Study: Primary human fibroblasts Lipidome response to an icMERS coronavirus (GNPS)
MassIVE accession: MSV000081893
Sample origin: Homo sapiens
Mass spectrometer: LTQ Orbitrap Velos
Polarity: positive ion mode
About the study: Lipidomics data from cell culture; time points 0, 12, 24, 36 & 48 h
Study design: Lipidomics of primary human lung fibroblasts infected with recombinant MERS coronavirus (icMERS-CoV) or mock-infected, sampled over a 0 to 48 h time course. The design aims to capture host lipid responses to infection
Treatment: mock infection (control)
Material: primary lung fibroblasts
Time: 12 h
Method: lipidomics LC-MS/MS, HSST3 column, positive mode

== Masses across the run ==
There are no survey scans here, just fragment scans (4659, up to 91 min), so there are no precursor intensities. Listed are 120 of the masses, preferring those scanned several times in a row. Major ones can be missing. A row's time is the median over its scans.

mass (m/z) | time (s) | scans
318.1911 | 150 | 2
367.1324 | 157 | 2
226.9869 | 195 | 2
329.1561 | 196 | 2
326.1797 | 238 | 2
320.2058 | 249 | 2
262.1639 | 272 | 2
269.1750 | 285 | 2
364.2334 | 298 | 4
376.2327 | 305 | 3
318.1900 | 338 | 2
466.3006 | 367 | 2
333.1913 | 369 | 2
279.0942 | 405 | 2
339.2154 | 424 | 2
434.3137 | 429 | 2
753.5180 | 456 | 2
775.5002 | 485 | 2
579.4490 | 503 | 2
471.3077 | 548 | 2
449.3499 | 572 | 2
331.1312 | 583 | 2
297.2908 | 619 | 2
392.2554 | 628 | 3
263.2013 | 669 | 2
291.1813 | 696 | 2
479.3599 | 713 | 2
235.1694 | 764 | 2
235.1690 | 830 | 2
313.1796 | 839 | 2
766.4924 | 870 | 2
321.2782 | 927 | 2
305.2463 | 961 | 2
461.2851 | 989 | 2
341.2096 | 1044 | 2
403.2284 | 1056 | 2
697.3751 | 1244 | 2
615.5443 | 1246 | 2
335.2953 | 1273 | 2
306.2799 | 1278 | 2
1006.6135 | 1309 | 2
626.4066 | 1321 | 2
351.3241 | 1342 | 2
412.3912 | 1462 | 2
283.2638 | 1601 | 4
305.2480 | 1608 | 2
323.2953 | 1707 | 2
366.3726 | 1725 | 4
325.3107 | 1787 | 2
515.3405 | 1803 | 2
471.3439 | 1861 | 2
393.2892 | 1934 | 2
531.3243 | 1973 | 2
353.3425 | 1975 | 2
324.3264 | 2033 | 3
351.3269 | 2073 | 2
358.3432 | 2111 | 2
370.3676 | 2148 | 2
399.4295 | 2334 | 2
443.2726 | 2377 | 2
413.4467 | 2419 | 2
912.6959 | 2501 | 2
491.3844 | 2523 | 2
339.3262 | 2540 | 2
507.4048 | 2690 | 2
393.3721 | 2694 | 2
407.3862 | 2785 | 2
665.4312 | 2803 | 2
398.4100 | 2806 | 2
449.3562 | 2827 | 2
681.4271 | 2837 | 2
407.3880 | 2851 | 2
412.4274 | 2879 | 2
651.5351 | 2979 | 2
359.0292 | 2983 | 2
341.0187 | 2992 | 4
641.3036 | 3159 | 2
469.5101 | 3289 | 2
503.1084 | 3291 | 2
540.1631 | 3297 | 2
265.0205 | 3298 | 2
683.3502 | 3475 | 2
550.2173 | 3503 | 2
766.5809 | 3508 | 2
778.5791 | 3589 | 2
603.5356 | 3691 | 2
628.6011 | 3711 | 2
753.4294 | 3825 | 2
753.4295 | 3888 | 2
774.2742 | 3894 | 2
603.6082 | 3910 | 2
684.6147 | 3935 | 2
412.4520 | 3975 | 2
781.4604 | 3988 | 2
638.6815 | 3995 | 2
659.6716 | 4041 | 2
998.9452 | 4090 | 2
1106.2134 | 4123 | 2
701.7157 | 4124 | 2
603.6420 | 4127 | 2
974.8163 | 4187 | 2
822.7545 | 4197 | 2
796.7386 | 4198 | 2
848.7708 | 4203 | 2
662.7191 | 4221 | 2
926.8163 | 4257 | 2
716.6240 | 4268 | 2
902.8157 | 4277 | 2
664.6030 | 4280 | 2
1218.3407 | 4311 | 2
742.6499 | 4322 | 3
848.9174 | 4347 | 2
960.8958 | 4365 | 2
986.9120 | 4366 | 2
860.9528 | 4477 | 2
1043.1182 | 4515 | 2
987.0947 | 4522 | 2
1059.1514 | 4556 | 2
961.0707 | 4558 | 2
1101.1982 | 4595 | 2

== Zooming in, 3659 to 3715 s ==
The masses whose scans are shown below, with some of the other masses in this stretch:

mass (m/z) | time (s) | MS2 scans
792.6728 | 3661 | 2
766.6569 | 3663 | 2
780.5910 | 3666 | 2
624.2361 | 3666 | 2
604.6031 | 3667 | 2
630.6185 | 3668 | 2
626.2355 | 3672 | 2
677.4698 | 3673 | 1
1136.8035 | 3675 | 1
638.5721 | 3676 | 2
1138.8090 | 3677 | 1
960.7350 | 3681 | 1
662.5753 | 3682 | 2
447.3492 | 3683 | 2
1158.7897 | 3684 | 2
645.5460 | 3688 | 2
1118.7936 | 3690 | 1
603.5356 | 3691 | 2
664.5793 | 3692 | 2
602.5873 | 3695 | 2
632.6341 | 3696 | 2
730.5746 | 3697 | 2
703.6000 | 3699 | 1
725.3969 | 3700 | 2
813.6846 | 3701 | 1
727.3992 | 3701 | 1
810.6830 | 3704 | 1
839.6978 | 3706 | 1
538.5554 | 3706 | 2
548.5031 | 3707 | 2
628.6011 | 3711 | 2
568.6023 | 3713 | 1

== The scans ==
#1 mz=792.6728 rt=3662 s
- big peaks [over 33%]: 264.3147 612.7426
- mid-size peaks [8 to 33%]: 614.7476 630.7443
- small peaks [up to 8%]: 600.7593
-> Ion formula C48H90NO7+; adduct and structure open. A better scan would help confirm this. Some main peaks are unassigned, so the spectrum may be mixed.

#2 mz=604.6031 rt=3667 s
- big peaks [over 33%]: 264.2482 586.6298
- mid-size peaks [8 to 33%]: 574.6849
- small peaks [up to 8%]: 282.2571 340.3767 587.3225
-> Ion formula C40H78NO2+; adduct and structure open. A better scan would help confirm this. Some main peaks are unassigned, so the spectrum may be mixed.

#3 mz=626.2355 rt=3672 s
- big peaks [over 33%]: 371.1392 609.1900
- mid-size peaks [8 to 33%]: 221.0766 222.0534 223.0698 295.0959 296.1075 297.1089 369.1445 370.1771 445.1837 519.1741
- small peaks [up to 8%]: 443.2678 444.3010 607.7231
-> Reads as siloxane background ion. A better scan would help confirm this. Confidence 0.93.

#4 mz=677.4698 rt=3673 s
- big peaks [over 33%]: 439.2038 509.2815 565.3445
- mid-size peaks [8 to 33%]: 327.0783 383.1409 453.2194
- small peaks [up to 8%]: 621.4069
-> Best ion formula, uncertain: C43H66O4P+. Confidence 0.52.
Assigned peaks:
  383.1409 C22H24O4P+
  439.2038 C26H32O4P+
  453.2194 C27H34O4P+
  509.2815 C31H42O4P+
  565.3445 C35H50O4P+
  621.4069 C39H58O4P+ (loss of C4H8)

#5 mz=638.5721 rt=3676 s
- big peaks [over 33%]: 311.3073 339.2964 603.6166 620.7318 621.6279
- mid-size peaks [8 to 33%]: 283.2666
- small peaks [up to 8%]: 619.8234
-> Best ion formula, uncertain: C39H76NO5+. A better scan would help confirm this. Some main peaks are unassigned, so the spectrum may be mixed.

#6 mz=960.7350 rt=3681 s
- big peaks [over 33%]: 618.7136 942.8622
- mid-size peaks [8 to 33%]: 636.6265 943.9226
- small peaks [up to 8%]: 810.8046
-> Best ion formula, uncertain: C53H102NO13+. Some main peaks are unassigned, so the spectrum may be mixed.

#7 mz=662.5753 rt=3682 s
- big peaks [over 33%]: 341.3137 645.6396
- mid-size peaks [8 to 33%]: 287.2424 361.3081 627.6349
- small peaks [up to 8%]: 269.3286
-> Ion formula C41H76NO5+; adduct and structure open. A better scan would help confirm this. Some main peaks are unassigned, so the spectrum may be mixed.

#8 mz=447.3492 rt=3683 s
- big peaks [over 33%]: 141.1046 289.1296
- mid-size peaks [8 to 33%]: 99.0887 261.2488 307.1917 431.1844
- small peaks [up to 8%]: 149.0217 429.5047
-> Ion formula C28H47O4+; adduct and structure open. A better scan would help confirm this. Some main peaks are unassigned, so the spectrum may be mixed.

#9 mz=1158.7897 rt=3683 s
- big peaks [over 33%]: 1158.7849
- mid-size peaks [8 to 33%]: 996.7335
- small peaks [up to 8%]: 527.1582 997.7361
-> [M+Na]+ of C60H113NO18; a weak lead is CCCCCCCCCCCCCC=CC(O)C(COC1OC(CO)C(O)C(OC2OC(CO)C(O)C(O)C2O)C1OC1OC(CO)C(O)C(O)C1O)NC(=O)CCCCCCCCCCCCCCCCCCCCCCC or something close to it. Confidence 0.52. Likely class: Sphingolipids.
Assigned peaks:
  996.7335 C54H103NNaO13+
  1158.7849 precursor
Structure candidates for C60H113NO18 [M+Na]+, most likely first:
  CCCCCCCCCCCCCC=CC(O)C(COC1OC(CO)C(O)C(OC2OC(CO)C(O)C(O)C2O)C1OC1OC(CO)C(O)C(O)C1O)NC(=O)CCCCCCCCCCCCCCCCCCCCCCC (0.28)
  CCCCCCCCCCCCCC=CC(O)C(COC1OC(COC2OC(CO)C(OC3OC(CO)C(O)C(O)C3O)C(O)C2O)C(O)C(O)C1O)NC(=O)CCCCCCCCCCCCCCCCCCCCCCC (0.09)
  CCCCCCCCCCCCCC=CC(O)C(COC1OC(CO)C(OC2OC(CO)C(OC3OC(CO)C(O)C(O)C3O)C(O)C2O)C(O)C1O)NC(=O)CCCCCCCCCCCCCCCCCCCCCCC (0.07)
  iGb3Cer d18:1/24:0, CCCCCCCCCCCCCC=CC(O)C(COC1OC(CO)C(OC2OC(CO)C(O)C(OC3OC(CO)C(O)C(O)C3O)C2O)C(O)C1O)NC(=O)CCCCCCCCCCCCCCCCCCCCCCC (0.05)
  none of these (0.51)

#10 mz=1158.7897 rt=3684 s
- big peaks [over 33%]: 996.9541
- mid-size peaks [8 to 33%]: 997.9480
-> Best ion formula, uncertain: C60H113NNaO18+. A better scan would help confirm this.

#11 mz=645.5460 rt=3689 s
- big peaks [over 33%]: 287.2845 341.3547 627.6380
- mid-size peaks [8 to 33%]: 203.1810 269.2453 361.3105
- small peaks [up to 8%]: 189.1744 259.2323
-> Ion formula C41H73O5+; adduct and structure open. A better scan would help confirm this. Some main peaks are unassigned, so the spectrum may be mixed.

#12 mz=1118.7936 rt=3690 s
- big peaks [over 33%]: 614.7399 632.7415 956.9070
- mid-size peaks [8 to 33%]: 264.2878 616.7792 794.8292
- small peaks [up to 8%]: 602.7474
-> Ion formula C60H112NO17+; adduct and structure open. A better scan would help confirm this. Some main peaks are unassigned, so the spectrum may be mixed.

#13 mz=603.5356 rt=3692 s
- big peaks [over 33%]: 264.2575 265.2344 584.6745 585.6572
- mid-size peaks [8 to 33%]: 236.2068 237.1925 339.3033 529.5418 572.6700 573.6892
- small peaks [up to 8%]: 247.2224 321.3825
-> Best ion formula, uncertain: C39H71O4+. Some main peaks are unassigned, so the spectrum may be mixed.

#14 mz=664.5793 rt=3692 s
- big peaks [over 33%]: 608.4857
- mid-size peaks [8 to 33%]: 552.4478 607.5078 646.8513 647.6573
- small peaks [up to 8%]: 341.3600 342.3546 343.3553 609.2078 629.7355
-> Best ion formula, uncertain: C41H76NO5+. The selected precursor is its M+2 isotope peak.

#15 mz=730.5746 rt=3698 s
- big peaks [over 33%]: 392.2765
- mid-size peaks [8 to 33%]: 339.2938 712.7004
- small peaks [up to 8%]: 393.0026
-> Ion formula C41H81NO7P+; adduct and structure open.

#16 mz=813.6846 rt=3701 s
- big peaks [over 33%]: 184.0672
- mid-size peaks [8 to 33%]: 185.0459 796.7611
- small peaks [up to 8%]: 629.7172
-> Best ion formula, uncertain: C47H94N2O6P+. A better scan would help confirm this.

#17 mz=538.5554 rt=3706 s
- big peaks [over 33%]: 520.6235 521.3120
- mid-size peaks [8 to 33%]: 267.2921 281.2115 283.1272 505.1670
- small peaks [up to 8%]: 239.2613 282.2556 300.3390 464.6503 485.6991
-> Best ion formula, uncertain: C35H72NO2+. A better scan would help confirm this. Some main peaks are unassigned, so the spectrum may be mixed.

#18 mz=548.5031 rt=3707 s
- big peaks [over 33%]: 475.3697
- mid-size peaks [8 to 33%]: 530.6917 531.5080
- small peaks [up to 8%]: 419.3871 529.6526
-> Best ion formula, uncertain: C35H66NO3+. A better scan would help confirm this. Some main peaks are unassigned, so the spectrum may be mixed.

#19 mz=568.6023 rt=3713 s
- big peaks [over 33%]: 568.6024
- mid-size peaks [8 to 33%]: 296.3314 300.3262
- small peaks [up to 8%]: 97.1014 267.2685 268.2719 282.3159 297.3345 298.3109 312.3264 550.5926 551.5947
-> C37H78NO2+; most likely C37H77NO2 as [M+H]+. No structure assigned. Confidence 0.78.
Assigned peaks:
  97.1014 C7H13+
  267.2685 C18H35O+
  282.3159 C19H40N+
  296.3314 C20H42N+
  298.3109 C19H40NO+
  300.3262 C19H42NO+
  312.3264 C20H42NO+
  550.5926 C37H76NO+ (loss of H2O)
  568.6024 precursor

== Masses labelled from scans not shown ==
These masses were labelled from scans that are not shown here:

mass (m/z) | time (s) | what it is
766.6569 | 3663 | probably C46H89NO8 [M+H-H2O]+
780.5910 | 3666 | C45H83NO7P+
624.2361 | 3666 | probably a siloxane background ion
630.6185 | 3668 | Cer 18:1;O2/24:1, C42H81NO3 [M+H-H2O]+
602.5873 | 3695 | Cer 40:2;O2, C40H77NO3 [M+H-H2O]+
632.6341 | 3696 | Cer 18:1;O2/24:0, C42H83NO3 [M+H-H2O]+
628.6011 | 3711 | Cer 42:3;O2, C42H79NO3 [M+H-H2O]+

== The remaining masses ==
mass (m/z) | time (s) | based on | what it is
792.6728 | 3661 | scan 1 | probably C48H90NO7+ (the spectrum may be mixed)
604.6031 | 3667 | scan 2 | probably C40H78NO2+ (the spectrum may be mixed)
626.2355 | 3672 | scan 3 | probably a siloxane background ion
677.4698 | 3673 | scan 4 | tentatively C43H66O4P+
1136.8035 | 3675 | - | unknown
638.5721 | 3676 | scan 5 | tentatively C39H76NO5+ (the spectrum may be mixed)
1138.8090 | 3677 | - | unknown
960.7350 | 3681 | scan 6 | tentatively C53H102NO13+ (the spectrum may be mixed)
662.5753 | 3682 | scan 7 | probably C41H76NO5+ (the spectrum may be mixed)
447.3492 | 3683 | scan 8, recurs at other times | probably C28H47O4+ (the spectrum may be mixed) (perhaps background, or a peak's tail)
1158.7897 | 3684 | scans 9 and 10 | tentatively CCCCCCCCCCCCCC=CC(O)C(COC1OC(CO)C(O)C(OC2OC(CO)C(O)C(O)C2O)C1OC1OC(CO)C(O)C(O)C1O)NC(=O)CCCCCCCCCCCCCCCCCCCCCCC or an isomer, C60H113NO18 [M+Na]+
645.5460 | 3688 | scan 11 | probably C41H73O5+ (the spectrum may be mixed)
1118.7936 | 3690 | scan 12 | probably C60H112NO17+ (the spectrum may be mixed)
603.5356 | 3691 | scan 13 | tentatively C39H71O4+ (the spectrum may be mixed)
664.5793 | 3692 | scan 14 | perhaps an isotope peak of C41H76NO5+
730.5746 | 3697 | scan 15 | probably C41H81NO7P+
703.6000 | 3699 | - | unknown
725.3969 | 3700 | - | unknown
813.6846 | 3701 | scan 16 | tentatively C47H94N2O6P+
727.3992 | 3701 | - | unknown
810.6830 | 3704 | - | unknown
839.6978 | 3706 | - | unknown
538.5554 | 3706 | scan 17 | tentatively C35H72NO2+ (the spectrum may be mixed)
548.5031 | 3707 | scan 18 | tentatively C35H66NO3+ (the spectrum may be mixed)
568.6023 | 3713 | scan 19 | probably C37H77NO2 [M+H]+